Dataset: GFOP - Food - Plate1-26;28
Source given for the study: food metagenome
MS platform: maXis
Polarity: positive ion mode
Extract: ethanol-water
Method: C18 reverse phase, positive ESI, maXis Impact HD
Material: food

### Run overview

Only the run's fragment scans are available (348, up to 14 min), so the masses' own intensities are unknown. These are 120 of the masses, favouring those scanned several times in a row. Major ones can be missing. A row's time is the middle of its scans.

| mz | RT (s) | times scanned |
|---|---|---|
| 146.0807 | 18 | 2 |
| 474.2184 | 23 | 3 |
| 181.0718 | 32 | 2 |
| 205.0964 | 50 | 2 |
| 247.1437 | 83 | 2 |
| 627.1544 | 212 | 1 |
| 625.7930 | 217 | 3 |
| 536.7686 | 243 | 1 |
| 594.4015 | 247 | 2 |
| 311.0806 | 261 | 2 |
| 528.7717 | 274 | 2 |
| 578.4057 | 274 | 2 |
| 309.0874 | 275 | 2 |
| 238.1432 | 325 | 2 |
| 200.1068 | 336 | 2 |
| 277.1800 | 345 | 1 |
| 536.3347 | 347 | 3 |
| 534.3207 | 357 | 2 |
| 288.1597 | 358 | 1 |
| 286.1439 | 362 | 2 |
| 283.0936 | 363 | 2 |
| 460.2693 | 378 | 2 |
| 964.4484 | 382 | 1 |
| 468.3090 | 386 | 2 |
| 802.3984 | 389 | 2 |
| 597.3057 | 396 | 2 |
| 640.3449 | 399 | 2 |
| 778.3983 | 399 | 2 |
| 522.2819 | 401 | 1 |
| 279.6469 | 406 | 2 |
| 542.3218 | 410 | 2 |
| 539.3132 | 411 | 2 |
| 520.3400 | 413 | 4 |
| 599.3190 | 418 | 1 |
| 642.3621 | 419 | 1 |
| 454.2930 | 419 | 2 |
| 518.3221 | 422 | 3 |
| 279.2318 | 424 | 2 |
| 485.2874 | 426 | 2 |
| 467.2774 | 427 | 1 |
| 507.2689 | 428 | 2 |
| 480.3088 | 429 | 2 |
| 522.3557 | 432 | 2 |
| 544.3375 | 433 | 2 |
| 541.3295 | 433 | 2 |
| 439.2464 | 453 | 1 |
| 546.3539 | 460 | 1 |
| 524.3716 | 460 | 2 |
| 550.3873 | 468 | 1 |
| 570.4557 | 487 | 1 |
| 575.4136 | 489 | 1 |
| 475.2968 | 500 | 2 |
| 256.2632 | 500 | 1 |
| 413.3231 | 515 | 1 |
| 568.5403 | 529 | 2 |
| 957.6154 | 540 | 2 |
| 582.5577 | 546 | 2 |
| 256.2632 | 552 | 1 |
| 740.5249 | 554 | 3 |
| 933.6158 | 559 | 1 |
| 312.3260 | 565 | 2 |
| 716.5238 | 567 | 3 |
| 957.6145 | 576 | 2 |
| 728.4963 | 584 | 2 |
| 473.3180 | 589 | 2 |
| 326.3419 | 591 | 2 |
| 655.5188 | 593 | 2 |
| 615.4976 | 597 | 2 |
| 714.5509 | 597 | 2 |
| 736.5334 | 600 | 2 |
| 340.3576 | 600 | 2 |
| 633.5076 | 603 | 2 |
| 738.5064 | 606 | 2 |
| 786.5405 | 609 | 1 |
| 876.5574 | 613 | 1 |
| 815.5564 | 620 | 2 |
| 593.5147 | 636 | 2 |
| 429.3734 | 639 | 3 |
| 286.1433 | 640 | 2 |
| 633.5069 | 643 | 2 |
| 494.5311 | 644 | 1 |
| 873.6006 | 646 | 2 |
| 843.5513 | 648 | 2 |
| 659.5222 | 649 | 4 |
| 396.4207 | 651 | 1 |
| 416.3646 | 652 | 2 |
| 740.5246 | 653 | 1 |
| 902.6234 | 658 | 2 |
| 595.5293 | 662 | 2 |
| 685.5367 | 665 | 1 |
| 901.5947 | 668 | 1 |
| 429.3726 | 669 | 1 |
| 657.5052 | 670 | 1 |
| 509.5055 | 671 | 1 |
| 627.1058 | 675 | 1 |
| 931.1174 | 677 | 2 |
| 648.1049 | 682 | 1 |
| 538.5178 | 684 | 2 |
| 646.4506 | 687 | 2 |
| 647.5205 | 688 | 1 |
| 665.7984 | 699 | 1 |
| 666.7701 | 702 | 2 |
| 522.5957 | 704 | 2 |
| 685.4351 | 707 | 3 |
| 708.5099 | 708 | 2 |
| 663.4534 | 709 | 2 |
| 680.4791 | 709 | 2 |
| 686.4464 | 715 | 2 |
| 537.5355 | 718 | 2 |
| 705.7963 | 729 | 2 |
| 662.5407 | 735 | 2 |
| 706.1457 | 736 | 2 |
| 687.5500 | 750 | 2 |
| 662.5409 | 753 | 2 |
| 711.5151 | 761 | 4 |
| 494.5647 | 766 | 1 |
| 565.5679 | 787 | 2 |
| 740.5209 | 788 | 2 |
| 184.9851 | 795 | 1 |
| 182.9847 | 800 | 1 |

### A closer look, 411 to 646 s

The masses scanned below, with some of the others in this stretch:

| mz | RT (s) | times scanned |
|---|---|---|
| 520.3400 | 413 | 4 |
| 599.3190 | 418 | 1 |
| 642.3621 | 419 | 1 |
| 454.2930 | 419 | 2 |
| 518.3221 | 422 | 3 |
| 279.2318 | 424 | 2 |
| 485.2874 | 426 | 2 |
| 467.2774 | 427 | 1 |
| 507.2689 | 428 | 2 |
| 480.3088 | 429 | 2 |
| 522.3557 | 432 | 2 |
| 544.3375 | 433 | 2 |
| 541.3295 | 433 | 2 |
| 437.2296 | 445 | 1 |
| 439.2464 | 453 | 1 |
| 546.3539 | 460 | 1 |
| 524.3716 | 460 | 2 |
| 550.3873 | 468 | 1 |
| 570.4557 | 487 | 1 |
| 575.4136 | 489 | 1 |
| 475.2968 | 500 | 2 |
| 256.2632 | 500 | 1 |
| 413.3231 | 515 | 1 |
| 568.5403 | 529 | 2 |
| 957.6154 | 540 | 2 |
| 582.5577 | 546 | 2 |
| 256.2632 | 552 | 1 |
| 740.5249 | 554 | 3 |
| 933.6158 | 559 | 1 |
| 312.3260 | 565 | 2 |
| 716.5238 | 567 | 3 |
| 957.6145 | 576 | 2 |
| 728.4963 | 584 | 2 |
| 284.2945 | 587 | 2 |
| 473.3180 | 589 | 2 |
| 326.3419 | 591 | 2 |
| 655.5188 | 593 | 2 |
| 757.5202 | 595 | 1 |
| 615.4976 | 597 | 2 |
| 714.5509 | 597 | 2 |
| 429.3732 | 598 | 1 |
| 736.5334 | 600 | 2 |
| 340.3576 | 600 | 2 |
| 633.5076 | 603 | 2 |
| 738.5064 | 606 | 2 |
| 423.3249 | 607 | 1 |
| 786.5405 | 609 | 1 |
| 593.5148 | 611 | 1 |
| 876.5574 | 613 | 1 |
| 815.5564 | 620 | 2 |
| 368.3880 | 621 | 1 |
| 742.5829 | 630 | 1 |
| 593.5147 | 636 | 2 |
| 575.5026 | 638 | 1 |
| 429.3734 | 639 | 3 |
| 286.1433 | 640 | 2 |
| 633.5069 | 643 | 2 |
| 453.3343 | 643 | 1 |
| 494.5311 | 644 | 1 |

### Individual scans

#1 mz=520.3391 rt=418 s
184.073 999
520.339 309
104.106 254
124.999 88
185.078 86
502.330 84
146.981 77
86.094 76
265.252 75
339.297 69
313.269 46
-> Likely formula C26H50NO7P ([M+H]+, ion C26H51NO7P+). (p = 0.96). Likely class: Glycerophospholipids.
Assigned peaks:
- 104.106: C5H14NO+
- 124.999: C2H6O4P+
- 184.073: C5H15NO4P+
- 265.252: C18H33O+
- 520.339: C26H51NO7P+ precursor

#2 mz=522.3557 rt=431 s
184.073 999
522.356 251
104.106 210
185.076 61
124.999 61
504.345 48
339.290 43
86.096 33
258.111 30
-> Fragments are those of a lysophosphatidylcholine. Mass fits LPC 18:1, C26H52NO7P, as [M+H]+.
Assigned peaks:
- 104.106: C5H14NO+
- 124.999: C2H6O4P+
- 184.073: C5H15NO4P+
- 522.356: C26H53NO7P+ precursor

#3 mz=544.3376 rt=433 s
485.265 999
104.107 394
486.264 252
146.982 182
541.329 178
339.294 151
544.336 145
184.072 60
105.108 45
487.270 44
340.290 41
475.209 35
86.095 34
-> Appears at about the same time as scan 2, and together they fit one molecule, C26H52NO7P, as [M+H]+ there and [M+Na]+ here. So this ion is probably C26H52NNaO7P+.

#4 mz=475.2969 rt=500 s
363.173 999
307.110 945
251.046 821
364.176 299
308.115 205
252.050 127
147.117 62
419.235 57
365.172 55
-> Composition C28H44O4P+; not identified further. A better scan would help confirm this.

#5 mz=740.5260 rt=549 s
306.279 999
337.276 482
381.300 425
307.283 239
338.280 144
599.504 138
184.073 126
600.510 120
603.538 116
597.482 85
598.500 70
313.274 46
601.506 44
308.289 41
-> Tentative composition C41H75NO8P+. (p = 0.79). Likely class: Glycerophospholipids.
Assigned peaks:
- 184.073: C5H15NO4P+
- 306.279: C20H36NO+
- 337.276: C24H35N+•
- 381.300: C23H41O4+
- 600.510: C35H71NO4P+

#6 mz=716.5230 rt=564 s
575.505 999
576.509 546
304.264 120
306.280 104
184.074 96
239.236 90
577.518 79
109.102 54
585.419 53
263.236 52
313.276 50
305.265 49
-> Composition C39H75NO8P+; not identified further.

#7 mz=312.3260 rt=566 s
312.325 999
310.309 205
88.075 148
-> Likely formula C20H41NO ([M+H]+, ion C20H42NO+).

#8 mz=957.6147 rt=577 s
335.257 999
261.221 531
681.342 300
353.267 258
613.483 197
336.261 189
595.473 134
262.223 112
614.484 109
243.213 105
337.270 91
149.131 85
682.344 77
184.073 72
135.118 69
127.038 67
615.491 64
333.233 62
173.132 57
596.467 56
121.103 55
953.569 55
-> Low-mass fragments fit 173.132 C13H17+, 149.131 C11H17+. No formula scored well. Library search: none.

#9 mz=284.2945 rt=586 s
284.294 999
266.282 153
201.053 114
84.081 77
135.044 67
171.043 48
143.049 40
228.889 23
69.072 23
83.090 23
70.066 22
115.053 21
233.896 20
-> Likely formula C18H37NO ([M+H]+, ion C18H38NO+).

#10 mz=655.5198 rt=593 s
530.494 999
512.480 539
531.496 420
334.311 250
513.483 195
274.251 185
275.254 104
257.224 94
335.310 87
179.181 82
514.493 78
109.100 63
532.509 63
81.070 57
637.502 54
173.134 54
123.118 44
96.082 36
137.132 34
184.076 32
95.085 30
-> Low-mass fragments fit 109.100 C8H13+, 81.070 C6H9+. No formula scored well. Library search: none.

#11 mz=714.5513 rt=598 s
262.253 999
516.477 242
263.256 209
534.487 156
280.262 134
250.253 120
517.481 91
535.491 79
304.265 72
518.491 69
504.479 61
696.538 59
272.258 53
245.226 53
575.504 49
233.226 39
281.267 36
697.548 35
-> A weak lead: HexCer 34:2;O3, C40H75NO9, [M+H]+. (p = 0.53).
Assigned peaks:
- 245.226: C18H29+
- 250.253: C17H32N+
- 262.253: C18H32N+
- 272.258: C16H34NO2+
- 280.262: C18H34NO+
- 516.477: C34H62NO2+
- 518.491: C34H64NO2+
- 534.487: C34H64NO3+
- 696.538: C40H74NO8+ (loss of H2O)

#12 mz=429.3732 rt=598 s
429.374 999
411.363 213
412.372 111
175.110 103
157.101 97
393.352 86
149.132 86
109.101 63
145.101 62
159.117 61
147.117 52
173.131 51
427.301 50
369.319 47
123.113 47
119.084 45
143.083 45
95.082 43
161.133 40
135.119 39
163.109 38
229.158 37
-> Losses from the precursor: 2 H2O to 393.352. Low-mass fragments fit 159.117 C12H15+, 157.101 C12H13+, 149.132 C11H17+, 145.101 C11H13+, 119.084 C9H11+, 109.101 C8H13+. No formula scored well. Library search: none.

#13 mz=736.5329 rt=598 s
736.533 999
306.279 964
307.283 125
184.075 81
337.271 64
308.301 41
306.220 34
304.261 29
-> Elutes with scan 11, and together they fit one molecule, C40H75NO9, as [M+H]+ there and [M+Na]+ here. A weak lead: HexCer 34:2;O3, C40H75NO9, [M+Na]+. Another ion of the same compound would help confirm this. (p = 0.63).
Assigned peaks:
- 184.075: C12H10NO+
- 306.279: C20H36NO+
- 736.533: C40H75NNaO9+ precursor

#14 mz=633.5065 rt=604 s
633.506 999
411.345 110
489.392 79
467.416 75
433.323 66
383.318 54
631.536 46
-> Likely formula C37H70O6 ([M+Na]+, ion C37H70NaO6+).

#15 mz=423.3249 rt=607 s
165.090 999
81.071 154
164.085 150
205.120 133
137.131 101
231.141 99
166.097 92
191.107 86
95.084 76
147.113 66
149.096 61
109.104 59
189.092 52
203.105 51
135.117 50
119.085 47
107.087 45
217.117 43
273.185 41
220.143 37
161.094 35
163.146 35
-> Tentative composition C29H43O2+. A better scan would help confirm this. (p = 0.83).
Structure candidates, most likely first:
- 23% Vatiquinone, CC(C)=CCCC(C)=CCCC(C)=CCCC(C)(O)CCC1=C(C)C(=O)C(C)=C(C)C1=O as [M+H-H2O]+
- 7% CC(C)=CCCC(C)=CC=CC(C)=CCCC1(C)CCc2c(C)c(O)c(C)c(C)c2O1 as [M+H]+
- 70% none of these
Assigned peaks:
- 95.084: C7H11+
- 119.085: C9H11+
- 135.117: C10H15+
- 149.096: C10H13O+
- 165.090: C10H13O2+
- 203.105: C13H15O2+
- 273.185: C18H25O2+

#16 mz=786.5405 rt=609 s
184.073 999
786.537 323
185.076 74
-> Tentative composition C46H77NO7P+. A better scan would help confirm this. (p = 0.62).
Assigned peaks:
- 184.073: C5H15NO4P+
- 786.537: C46H77NO7P+ precursor

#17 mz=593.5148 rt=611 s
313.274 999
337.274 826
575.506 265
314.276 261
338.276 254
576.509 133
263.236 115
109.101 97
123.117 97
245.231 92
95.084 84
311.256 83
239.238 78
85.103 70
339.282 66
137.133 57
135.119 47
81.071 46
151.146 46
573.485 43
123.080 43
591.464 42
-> Formula candidates: C37H69O5+ 0.94. The first would be C37H68O5 as [M+H]+. If C37H69O5+: assigned ions: 337.274 C21H37O3+, 313.274 C19H37O3+, 311.256 C19H35O3+, 263.236 C18H31O+, 123.117 C9H15+, 123.080 C8H11O+, 109.101 C8H13+, 95.084 C7H11+, 81.071 C6H9+. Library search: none.

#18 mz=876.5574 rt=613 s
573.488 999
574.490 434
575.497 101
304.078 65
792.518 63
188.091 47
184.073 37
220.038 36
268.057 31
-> Tentative composition C45H83NO13P+. Another ion of the same compound would help confirm this. (p = 0.65).
Assigned peaks:
- 188.091: C8H14NO4+
- 304.078: C8H19NO9P+
- 573.488: C37H65O4+
- 792.518: C44H75NO9P+

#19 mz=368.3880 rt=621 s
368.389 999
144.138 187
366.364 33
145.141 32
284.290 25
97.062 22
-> Composition C24H50NO+; not identified further. (p = 0.92).
Assigned peaks:
- 144.138: C8H18NO+
- 368.389: C24H50NO+ precursor

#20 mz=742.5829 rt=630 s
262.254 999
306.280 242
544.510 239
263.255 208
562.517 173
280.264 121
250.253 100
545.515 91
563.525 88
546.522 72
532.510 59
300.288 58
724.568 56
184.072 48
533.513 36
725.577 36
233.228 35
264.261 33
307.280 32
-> Composition C42H80NO9+; not identified further. A better scan would help confirm this.

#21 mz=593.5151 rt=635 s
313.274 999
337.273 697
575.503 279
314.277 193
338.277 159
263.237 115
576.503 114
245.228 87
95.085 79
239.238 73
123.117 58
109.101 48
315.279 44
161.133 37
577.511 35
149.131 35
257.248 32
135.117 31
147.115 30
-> Tentative composition C37H69O5+.
Assigned peaks:
- 95.085: C7H11+
- 109.101: C8H13+
- 123.117: C9H15+
- 263.237: C18H31O+
- 313.274: C19H37O3+
- 337.273: C21H37O3+
- 575.503: C37H67O4+ (loss of H2O)

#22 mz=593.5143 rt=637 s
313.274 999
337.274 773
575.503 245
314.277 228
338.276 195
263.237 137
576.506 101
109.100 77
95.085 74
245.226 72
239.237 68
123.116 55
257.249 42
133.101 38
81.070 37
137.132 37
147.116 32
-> Tentative composition C37H69O5+.
Assigned peaks:
- 95.085: C7H11+
- 123.116: C9H15+
- 239.237: C16H31O+
- 245.226: C18H29+
- 263.237: C18H31O+
- 313.274: C19H37O3+
- 337.274: C21H37O3+
- 575.503: C37H67O4+ (loss of H2O)

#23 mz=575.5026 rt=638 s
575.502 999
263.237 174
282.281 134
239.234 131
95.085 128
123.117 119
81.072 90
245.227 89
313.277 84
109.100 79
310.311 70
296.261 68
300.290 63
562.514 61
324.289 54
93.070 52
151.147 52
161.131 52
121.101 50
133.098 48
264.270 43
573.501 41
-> Tentative composition C37H67O4+.

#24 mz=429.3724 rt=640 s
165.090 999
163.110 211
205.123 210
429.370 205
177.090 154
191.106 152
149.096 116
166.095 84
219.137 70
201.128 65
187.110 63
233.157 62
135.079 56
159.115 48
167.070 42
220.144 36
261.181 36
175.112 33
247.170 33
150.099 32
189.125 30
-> Likely formula C29H48O2 ([M+H]+, ion C29H49O2+). (p = 0.72). Likely class: Prenol lipids.
Assigned peaks:
- 135.079: C9H11O+
- 149.096: C10H13O+
- 163.110: C11H15O+
- 165.090: C10H13O2+
- 177.090: C11H13O2+
- 191.106: C12H15O2+
- 219.137: C14H19O2+
- 429.370: C29H49O2+ precursor

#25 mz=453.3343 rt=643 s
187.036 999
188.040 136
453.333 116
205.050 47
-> Tentative composition C28H46NaO3+. (p = 0.58).
Structure candidates for C28H46O3 [M+Na]+, most likely first:
- 11% Cc1c(O)cc2c(c1C=O)OC(C)(CCCC(C)CCCC(C)CCCC(C)C)CC2
- 10% Cc1cc(O)c(C=O)c2c1OC(C)(CCCC(C)CCCC(C)CCCC(C)C)CC2
- 6% CC(=O)c1c(O)ccc2c1OC(C)(CCCC(C)CCCC(C)CCCC(C)C)CC2
- 4% CC(=O)c1cc2c(cc1O)OC(C)(CCCC(C)CCCC(C)CCCC(C)C)CC2
- 69% none of these
Assigned peaks:
- 187.036: C9H8NaO3+
- 453.333: C28H46NaO3+ precursor

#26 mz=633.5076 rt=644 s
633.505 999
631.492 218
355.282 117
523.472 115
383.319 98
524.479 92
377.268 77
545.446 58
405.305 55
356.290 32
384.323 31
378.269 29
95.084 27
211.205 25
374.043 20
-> Composition C37H70NaO6+; not identified further. A better scan would help confirm this.

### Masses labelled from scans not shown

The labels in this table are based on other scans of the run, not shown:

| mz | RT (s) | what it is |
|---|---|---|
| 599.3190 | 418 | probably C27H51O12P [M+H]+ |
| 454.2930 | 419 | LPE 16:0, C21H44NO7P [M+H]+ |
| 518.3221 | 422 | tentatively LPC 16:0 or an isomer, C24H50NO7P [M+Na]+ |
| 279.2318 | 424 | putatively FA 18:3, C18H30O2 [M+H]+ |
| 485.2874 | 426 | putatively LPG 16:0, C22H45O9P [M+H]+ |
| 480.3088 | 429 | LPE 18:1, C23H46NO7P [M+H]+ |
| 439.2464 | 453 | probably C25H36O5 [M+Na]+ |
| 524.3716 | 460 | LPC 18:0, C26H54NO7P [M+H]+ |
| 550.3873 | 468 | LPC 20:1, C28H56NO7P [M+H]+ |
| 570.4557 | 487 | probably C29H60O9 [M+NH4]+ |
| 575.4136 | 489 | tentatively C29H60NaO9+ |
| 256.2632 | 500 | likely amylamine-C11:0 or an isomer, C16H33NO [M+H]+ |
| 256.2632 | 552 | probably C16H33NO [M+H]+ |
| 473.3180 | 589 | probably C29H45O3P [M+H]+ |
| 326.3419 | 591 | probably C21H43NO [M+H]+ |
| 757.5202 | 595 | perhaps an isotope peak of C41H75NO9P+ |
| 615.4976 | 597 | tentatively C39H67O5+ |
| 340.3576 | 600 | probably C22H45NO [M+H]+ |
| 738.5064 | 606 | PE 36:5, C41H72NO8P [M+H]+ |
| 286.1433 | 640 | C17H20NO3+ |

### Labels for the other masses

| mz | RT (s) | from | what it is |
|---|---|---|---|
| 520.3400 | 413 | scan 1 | probably C26H50NO7P [M+H]+ |
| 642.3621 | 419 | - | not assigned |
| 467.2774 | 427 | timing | probably [M+H-H2O]+ of the molecule that gives 485.2874 (putatively LPG 16:0) |
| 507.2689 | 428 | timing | probably [M+Na]+ of the molecule that gives 485.2874 (putatively LPG 16:0) |
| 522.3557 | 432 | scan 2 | LPC 18:1, C26H52NO7P [M+H]+ |
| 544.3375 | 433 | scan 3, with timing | probably [M+Na]+ of the molecule that gives 522.3557 (LPC 18:1) |
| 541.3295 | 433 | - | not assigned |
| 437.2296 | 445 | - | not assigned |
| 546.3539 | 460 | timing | probably [M+Na]+ of the molecule that gives 524.3716 (LPC 18:0) |
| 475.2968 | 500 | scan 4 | probably C28H44O4P+ |
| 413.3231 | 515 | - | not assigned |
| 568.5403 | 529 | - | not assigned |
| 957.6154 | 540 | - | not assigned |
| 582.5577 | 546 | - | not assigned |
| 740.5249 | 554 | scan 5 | tentatively C41H75NO8P+ |
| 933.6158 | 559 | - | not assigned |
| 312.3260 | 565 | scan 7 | probably C20H41NO [M+H]+ |
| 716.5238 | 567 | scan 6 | probably C39H75NO8P+ |
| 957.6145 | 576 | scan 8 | not assigned |
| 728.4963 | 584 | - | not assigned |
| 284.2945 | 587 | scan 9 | probably C18H37NO [M+H]+ |
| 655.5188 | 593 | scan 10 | not assigned |
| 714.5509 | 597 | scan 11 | tentatively HexCer 34:2;O3, C40H75NO9 [M+H]+ |
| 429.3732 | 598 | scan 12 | not assigned |
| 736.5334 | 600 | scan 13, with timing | probably [M+Na]+ of the molecule that gives 714.5509 (tentatively HexCer 34:2;O3) |
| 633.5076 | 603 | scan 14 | probably C37H70O6 [M+Na]+ |
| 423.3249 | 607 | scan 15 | tentatively C29H43O2+ |
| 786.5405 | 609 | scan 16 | tentatively C46H77NO7P+ |
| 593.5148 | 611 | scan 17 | not assigned |
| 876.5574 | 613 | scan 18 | tentatively C45H83NO13P+ |
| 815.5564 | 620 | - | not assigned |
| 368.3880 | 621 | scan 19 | C24H50NO+ |
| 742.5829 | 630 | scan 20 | probably C42H80NO9+ |
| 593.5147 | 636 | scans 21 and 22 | tentatively C37H69O5+ |
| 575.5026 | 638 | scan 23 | tentatively C37H67O4+ |
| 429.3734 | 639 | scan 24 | probably C29H48O2 [M+H]+ |
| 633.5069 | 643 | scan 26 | probably C37H70NaO6+ |
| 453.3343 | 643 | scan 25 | tentatively C28H46NaO3+ |
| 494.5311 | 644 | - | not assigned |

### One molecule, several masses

- At 426 s, 3 masses probably come from one molecule, putatively LPG 16:0 (C22H45O9P): 485.2874 [M+H]+, 507.2689 [M+Na]+ and 467.2774 [M+H-H2O]+.
- At 432 s, 2 masses probably come from one molecule, LPC 18:1 (C26H52NO7P): 522.3557 [M+H]+ and 544.3375 [M+Na]+.
- At 460 s, 2 masses probably come from one molecule, LPC 18:0 (C26H54NO7P): 524.3716 [M+H]+ and 546.3539 [M+Na]+.
- At 597 s, 2 masses probably come from one molecule, tentatively HexCer 34:2;O3 (C40H75NO9): 714.5509 [M+H]+ and 736.5334 [M+Na]+.